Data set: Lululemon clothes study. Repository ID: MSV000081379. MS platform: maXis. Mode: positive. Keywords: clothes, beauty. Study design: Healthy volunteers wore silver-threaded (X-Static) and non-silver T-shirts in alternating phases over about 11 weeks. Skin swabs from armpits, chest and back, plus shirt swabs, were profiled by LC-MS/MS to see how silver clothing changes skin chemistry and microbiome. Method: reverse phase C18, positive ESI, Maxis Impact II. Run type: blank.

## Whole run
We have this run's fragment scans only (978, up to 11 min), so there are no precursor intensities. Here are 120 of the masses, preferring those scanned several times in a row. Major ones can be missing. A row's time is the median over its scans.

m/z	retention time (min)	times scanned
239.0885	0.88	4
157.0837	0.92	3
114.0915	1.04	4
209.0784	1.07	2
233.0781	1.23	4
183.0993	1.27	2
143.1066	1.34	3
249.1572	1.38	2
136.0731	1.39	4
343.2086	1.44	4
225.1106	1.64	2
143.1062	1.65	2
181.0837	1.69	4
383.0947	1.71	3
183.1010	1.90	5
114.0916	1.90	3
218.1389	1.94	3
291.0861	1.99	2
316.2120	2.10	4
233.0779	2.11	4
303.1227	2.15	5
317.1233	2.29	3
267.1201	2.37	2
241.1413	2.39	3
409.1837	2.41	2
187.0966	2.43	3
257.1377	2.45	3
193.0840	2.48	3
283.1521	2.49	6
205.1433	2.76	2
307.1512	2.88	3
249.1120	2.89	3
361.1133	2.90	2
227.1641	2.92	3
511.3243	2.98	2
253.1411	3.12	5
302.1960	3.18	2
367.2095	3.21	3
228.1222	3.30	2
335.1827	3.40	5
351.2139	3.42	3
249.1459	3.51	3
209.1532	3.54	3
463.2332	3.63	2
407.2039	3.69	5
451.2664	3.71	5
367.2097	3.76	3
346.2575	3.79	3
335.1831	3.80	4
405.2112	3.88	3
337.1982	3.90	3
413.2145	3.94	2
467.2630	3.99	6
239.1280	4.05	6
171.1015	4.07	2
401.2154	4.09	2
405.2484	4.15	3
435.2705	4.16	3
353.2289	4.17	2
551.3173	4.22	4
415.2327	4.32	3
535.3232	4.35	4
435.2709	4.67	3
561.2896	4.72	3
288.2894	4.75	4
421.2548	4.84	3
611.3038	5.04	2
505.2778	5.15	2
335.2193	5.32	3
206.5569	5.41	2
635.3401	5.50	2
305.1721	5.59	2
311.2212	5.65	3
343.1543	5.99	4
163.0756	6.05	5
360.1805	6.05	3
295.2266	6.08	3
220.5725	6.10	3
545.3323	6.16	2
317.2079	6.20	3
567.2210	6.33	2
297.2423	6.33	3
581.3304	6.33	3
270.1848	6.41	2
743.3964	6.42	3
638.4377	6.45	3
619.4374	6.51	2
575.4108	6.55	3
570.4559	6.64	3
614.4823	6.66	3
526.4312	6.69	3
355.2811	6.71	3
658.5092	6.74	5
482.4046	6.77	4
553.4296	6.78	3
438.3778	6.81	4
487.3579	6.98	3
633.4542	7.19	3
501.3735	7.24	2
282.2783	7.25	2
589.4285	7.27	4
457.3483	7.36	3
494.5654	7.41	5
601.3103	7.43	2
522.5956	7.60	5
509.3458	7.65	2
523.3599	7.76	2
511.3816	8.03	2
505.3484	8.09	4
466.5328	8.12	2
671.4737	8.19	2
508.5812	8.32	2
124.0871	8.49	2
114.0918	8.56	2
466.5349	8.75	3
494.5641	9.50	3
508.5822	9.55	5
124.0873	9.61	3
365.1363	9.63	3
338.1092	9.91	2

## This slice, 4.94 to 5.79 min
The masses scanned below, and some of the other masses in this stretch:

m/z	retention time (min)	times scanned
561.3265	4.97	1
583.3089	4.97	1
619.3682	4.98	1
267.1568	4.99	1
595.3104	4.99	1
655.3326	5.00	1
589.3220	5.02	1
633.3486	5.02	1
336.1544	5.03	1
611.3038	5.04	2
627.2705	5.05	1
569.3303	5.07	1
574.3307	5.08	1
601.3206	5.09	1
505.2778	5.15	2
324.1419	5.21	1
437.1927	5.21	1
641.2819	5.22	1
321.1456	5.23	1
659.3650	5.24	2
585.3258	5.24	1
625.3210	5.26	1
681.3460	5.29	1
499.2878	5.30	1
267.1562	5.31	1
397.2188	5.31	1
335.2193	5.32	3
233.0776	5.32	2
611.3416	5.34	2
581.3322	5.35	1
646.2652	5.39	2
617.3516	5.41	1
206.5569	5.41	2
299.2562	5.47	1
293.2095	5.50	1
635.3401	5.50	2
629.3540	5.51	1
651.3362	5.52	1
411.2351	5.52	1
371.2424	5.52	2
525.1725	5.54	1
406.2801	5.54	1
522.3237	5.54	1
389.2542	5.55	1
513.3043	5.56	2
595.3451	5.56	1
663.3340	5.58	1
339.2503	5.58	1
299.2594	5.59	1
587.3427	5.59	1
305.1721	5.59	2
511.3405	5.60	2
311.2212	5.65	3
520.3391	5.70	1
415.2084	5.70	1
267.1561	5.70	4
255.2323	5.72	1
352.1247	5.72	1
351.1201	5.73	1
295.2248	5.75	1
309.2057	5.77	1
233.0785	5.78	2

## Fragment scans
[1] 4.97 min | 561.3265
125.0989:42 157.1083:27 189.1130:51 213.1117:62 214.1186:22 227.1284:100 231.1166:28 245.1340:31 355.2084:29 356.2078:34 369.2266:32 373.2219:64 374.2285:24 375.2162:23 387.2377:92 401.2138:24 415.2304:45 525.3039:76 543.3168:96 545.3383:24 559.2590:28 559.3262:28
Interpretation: Tentative formulas, best first: C28H49O11+ 0.64; C29H45N4O7+ 0.17. The first would be C28H48O11 as [M+H]+. Losses from the precursor: H2O to 543.3168, 2 H2O to 525.3039.

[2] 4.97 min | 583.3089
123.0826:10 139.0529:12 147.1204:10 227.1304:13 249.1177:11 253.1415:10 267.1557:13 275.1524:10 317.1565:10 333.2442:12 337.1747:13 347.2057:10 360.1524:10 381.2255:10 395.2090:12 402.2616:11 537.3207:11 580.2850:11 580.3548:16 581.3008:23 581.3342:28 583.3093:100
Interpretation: Best ion formula, uncertain: C28H48NaO11+. This ion alone may not settle the call. Confidence 0.80.

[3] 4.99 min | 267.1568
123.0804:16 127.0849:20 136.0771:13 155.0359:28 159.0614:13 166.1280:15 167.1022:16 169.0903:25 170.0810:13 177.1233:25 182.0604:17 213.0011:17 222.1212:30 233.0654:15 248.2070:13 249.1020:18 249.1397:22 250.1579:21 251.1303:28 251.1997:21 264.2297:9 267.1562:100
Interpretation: Best ion formula, uncertain: C15H23O4+. This scan alone may not settle the call. Some main peaks are unassigned, so the spectrum may be mixed.

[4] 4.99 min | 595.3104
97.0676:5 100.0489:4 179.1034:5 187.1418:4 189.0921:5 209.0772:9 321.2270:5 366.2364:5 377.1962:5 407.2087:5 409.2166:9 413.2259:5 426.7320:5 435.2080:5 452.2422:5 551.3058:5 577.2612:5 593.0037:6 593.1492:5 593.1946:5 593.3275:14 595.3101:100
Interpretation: Best ion formula, uncertain: C29H48NaO11+. This ion alone may not settle the call.

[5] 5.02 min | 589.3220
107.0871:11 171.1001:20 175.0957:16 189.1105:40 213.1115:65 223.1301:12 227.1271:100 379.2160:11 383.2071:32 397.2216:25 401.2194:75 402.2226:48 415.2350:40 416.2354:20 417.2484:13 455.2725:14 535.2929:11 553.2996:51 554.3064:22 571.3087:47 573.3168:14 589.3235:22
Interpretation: Fragment formulas: 401.2194 C20H33O8+, 227.1271 C12H19O4+. Best ion formula, uncertain: C29H49O12+.

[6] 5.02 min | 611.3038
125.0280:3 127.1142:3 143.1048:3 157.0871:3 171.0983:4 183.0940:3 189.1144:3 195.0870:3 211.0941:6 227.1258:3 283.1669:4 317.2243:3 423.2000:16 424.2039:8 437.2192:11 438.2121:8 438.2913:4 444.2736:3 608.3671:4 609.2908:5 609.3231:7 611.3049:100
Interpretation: Best ion formula, uncertain: C29H48NaO12+.

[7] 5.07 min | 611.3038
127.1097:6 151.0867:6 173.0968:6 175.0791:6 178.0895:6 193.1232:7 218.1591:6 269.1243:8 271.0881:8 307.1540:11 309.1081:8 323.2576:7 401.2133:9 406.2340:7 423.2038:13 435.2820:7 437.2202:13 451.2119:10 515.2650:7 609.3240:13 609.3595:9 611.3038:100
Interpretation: The ion is C29H48NaO12+. This ion alone may not settle the call. Confidence 0.93.

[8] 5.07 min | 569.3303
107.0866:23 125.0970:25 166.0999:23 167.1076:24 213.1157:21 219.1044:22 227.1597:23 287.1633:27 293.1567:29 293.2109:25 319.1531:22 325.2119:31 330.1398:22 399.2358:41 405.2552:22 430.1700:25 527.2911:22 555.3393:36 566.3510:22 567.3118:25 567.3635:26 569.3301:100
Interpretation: Best ion formula, uncertain: C28H50NaO10+.

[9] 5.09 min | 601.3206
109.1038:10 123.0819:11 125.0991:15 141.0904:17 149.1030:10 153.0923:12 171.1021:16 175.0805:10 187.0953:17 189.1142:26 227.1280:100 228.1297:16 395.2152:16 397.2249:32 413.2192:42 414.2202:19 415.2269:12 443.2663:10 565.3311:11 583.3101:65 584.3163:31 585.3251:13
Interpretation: Losses from the precursor: H2O to 583.3101.

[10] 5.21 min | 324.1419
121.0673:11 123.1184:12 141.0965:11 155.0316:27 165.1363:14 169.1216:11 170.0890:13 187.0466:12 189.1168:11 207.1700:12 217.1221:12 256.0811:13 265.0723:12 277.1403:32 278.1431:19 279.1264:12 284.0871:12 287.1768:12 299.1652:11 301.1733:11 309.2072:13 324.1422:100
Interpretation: Best ion formula, uncertain: C16H22NO6+. This spectrum alone may not be enough to confirm it.

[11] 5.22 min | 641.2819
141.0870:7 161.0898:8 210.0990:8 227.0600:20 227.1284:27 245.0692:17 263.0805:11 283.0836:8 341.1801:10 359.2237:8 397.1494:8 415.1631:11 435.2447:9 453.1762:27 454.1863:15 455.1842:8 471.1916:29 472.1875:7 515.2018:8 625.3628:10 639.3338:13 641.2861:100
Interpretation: Tentative formulas, best first: C32H41N4O10+ 0.11; C37H41N2O8+ 0.08.

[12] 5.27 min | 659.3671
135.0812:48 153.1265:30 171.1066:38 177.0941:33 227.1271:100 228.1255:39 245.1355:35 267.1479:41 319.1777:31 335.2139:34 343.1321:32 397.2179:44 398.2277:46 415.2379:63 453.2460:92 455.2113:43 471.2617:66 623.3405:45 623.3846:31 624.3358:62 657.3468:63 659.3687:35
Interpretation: Best ion formula, uncertain: C33H55O13+. This scan alone may not settle the call. Confidence 0.70.

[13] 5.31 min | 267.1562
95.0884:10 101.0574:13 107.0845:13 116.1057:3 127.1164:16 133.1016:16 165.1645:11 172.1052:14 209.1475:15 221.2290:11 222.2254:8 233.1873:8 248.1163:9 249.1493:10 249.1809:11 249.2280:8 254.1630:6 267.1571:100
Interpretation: Best ion formula, uncertain: C15H23O4+. This scan alone may not settle the call.

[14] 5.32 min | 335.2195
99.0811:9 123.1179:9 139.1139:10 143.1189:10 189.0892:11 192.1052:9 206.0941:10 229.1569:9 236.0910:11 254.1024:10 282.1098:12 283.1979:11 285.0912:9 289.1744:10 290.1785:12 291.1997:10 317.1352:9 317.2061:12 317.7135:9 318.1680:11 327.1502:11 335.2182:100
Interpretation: Best ion formula, uncertain: C18H32NaO4+. This ion alone may not settle the call.

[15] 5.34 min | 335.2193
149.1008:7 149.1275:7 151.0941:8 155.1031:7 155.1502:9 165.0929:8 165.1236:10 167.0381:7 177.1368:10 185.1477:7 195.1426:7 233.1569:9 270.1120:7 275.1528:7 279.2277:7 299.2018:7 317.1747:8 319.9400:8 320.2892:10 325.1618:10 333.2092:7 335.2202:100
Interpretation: Best ion formula, uncertain: C18H32NaO4+. This ion alone may not settle the call.

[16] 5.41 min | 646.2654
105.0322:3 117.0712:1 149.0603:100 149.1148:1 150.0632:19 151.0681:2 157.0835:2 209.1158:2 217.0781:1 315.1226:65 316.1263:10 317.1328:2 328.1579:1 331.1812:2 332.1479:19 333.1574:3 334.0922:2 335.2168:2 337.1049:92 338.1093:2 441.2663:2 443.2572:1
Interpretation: Tentatively Diethylene glycol dibenzoate, O=C(OCCOCCOC(=O)c1ccccc1)c1ccccc1 (C18H18O5, [2M+NH4]+). This ion alone may not settle the call. Confidence 0.58.

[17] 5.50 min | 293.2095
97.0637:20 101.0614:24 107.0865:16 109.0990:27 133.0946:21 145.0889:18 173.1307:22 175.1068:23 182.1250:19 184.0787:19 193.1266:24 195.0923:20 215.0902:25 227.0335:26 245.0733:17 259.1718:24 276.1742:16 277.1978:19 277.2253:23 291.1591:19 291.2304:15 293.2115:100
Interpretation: Best ion formula, uncertain: C18H29O3+. This scan alone may not settle the call. Some main peaks are unassigned, so the spectrum may be mixed.

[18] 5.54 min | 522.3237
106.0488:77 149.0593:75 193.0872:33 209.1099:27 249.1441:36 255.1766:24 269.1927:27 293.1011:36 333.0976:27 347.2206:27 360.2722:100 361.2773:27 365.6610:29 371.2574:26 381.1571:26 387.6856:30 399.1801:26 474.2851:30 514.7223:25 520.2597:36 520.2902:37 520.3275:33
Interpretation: Losses from the precursor: C6H10O5 to 360.2722. Fragments with one fitting formula: 106.0488 C3H8NO3+.

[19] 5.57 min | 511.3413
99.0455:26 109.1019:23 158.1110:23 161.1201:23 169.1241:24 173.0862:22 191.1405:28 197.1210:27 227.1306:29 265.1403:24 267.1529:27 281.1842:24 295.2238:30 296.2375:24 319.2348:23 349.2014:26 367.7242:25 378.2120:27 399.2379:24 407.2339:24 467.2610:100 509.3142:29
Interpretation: Fragments with one fitting formula: 169.1241 C10H17O2+, 109.1019 C8H13+.

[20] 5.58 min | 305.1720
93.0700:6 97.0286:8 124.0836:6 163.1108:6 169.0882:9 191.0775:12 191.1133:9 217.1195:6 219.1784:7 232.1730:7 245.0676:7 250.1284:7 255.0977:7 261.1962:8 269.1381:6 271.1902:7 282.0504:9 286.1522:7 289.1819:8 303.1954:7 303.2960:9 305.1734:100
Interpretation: Best ion formula, uncertain: C16H26NaO4+. This ion alone may not settle the call.

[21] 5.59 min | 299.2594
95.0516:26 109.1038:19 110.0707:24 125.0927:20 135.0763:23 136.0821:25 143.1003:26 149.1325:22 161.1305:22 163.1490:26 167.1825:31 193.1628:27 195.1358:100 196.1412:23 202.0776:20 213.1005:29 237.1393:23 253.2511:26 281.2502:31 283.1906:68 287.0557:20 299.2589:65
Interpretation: Best ion formula, uncertain: C18H35O3+. Some main peaks are unassigned, so the spectrum may be mixed.

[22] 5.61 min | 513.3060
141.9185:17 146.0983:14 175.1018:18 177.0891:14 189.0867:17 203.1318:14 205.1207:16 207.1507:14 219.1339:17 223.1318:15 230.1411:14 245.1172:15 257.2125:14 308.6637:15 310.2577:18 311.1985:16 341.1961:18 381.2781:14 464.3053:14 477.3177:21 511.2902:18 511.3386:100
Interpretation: Unknown.

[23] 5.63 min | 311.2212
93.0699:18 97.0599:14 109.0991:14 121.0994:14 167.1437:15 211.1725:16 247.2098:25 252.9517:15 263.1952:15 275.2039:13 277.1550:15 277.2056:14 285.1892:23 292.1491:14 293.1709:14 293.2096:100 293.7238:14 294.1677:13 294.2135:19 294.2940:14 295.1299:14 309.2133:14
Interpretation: Best ion formula, uncertain: C18H31O4+. Some main peaks are unassigned, so the spectrum may be mixed.

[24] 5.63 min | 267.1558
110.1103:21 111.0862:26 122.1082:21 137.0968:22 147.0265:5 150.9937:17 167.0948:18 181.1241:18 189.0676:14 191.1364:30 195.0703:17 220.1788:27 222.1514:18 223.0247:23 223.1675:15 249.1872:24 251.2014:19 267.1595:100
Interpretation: The ion is C13H24NaO4+. This ion alone may not settle the call.

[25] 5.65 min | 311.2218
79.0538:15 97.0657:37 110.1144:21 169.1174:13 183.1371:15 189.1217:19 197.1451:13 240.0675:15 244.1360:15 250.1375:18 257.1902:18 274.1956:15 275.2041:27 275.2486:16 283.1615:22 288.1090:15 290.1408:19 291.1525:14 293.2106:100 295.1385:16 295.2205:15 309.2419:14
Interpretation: Peaks explained: 293.2106 C18H29O3+, 257.1902 C18H25O+, 97.0657 C6H9O+, 79.0538 C6H7+. The ion is C18H31O4+. Some main peaks are unassigned, so the spectrum may be mixed.

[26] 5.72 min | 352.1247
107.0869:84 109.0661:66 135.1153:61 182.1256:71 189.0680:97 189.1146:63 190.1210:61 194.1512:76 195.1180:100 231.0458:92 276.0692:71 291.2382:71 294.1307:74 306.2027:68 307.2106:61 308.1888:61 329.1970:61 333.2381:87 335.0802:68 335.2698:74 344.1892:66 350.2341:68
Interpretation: Fragments with one fitting formula: 107.0869 C8H11+.

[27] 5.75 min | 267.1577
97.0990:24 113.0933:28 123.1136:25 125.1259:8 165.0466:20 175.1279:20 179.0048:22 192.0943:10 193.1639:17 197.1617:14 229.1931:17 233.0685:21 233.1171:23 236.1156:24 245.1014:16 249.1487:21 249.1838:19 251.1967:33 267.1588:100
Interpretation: Losses from the precursor: H2O to 249.1487, CH5N to 236.1156.

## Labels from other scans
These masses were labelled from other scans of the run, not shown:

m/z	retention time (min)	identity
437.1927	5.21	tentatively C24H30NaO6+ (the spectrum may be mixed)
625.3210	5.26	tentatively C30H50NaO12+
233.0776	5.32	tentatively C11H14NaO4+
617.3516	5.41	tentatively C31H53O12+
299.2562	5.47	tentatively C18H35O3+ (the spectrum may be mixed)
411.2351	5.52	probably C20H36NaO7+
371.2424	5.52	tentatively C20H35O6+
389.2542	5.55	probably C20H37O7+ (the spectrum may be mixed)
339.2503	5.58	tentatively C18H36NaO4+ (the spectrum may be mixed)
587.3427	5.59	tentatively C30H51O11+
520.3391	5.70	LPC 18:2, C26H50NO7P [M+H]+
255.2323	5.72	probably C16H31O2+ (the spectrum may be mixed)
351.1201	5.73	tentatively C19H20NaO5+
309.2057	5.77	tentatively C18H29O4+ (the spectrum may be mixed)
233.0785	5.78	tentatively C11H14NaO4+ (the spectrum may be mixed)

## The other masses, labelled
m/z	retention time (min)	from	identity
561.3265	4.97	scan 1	unknown
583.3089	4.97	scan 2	tentatively C28H48NaO11+
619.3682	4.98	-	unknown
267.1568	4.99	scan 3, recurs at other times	tentatively C15H23O4+ (the spectrum may be mixed) (perhaps background, or a peak's tail)
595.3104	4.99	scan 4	tentatively C29H48NaO11+
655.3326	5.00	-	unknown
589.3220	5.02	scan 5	tentatively C29H49O12+
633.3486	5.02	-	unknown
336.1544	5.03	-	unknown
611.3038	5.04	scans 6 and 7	tentatively C29H48NaO12+
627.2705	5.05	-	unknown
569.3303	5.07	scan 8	tentatively C28H50NaO10+
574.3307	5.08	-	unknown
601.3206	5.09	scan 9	unknown
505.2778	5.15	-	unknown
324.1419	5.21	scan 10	tentatively C16H22NO6+
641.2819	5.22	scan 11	unknown
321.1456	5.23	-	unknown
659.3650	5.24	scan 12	tentatively C33H55O13+
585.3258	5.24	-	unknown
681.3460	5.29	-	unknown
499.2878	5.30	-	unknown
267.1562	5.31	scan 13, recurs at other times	tentatively C15H23O4+ (perhaps background, or a peak's tail)
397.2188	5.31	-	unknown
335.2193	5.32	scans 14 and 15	tentatively C18H32NaO4+
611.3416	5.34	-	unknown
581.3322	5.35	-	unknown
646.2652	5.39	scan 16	tentatively Diethylene glycol dibenzoate, C18H18O5 [2M+NH4]+, usually a lab contaminant
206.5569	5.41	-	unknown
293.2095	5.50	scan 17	tentatively C18H29O3+ (the spectrum may be mixed)
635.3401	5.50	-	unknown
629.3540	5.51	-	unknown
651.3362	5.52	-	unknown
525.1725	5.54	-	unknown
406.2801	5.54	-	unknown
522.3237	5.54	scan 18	unknown
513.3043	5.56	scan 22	unknown
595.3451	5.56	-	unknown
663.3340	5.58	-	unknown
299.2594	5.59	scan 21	tentatively C18H35O3+ (the spectrum may be mixed)
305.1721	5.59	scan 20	tentatively C16H26NaO4+
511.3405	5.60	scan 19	unknown
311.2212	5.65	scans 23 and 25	tentatively C18H31O4+ (the spectrum may be mixed)
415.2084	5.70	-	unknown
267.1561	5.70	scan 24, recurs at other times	probably C13H24NaO4+ (perhaps background, or a peak's tail)
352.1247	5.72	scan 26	unknown
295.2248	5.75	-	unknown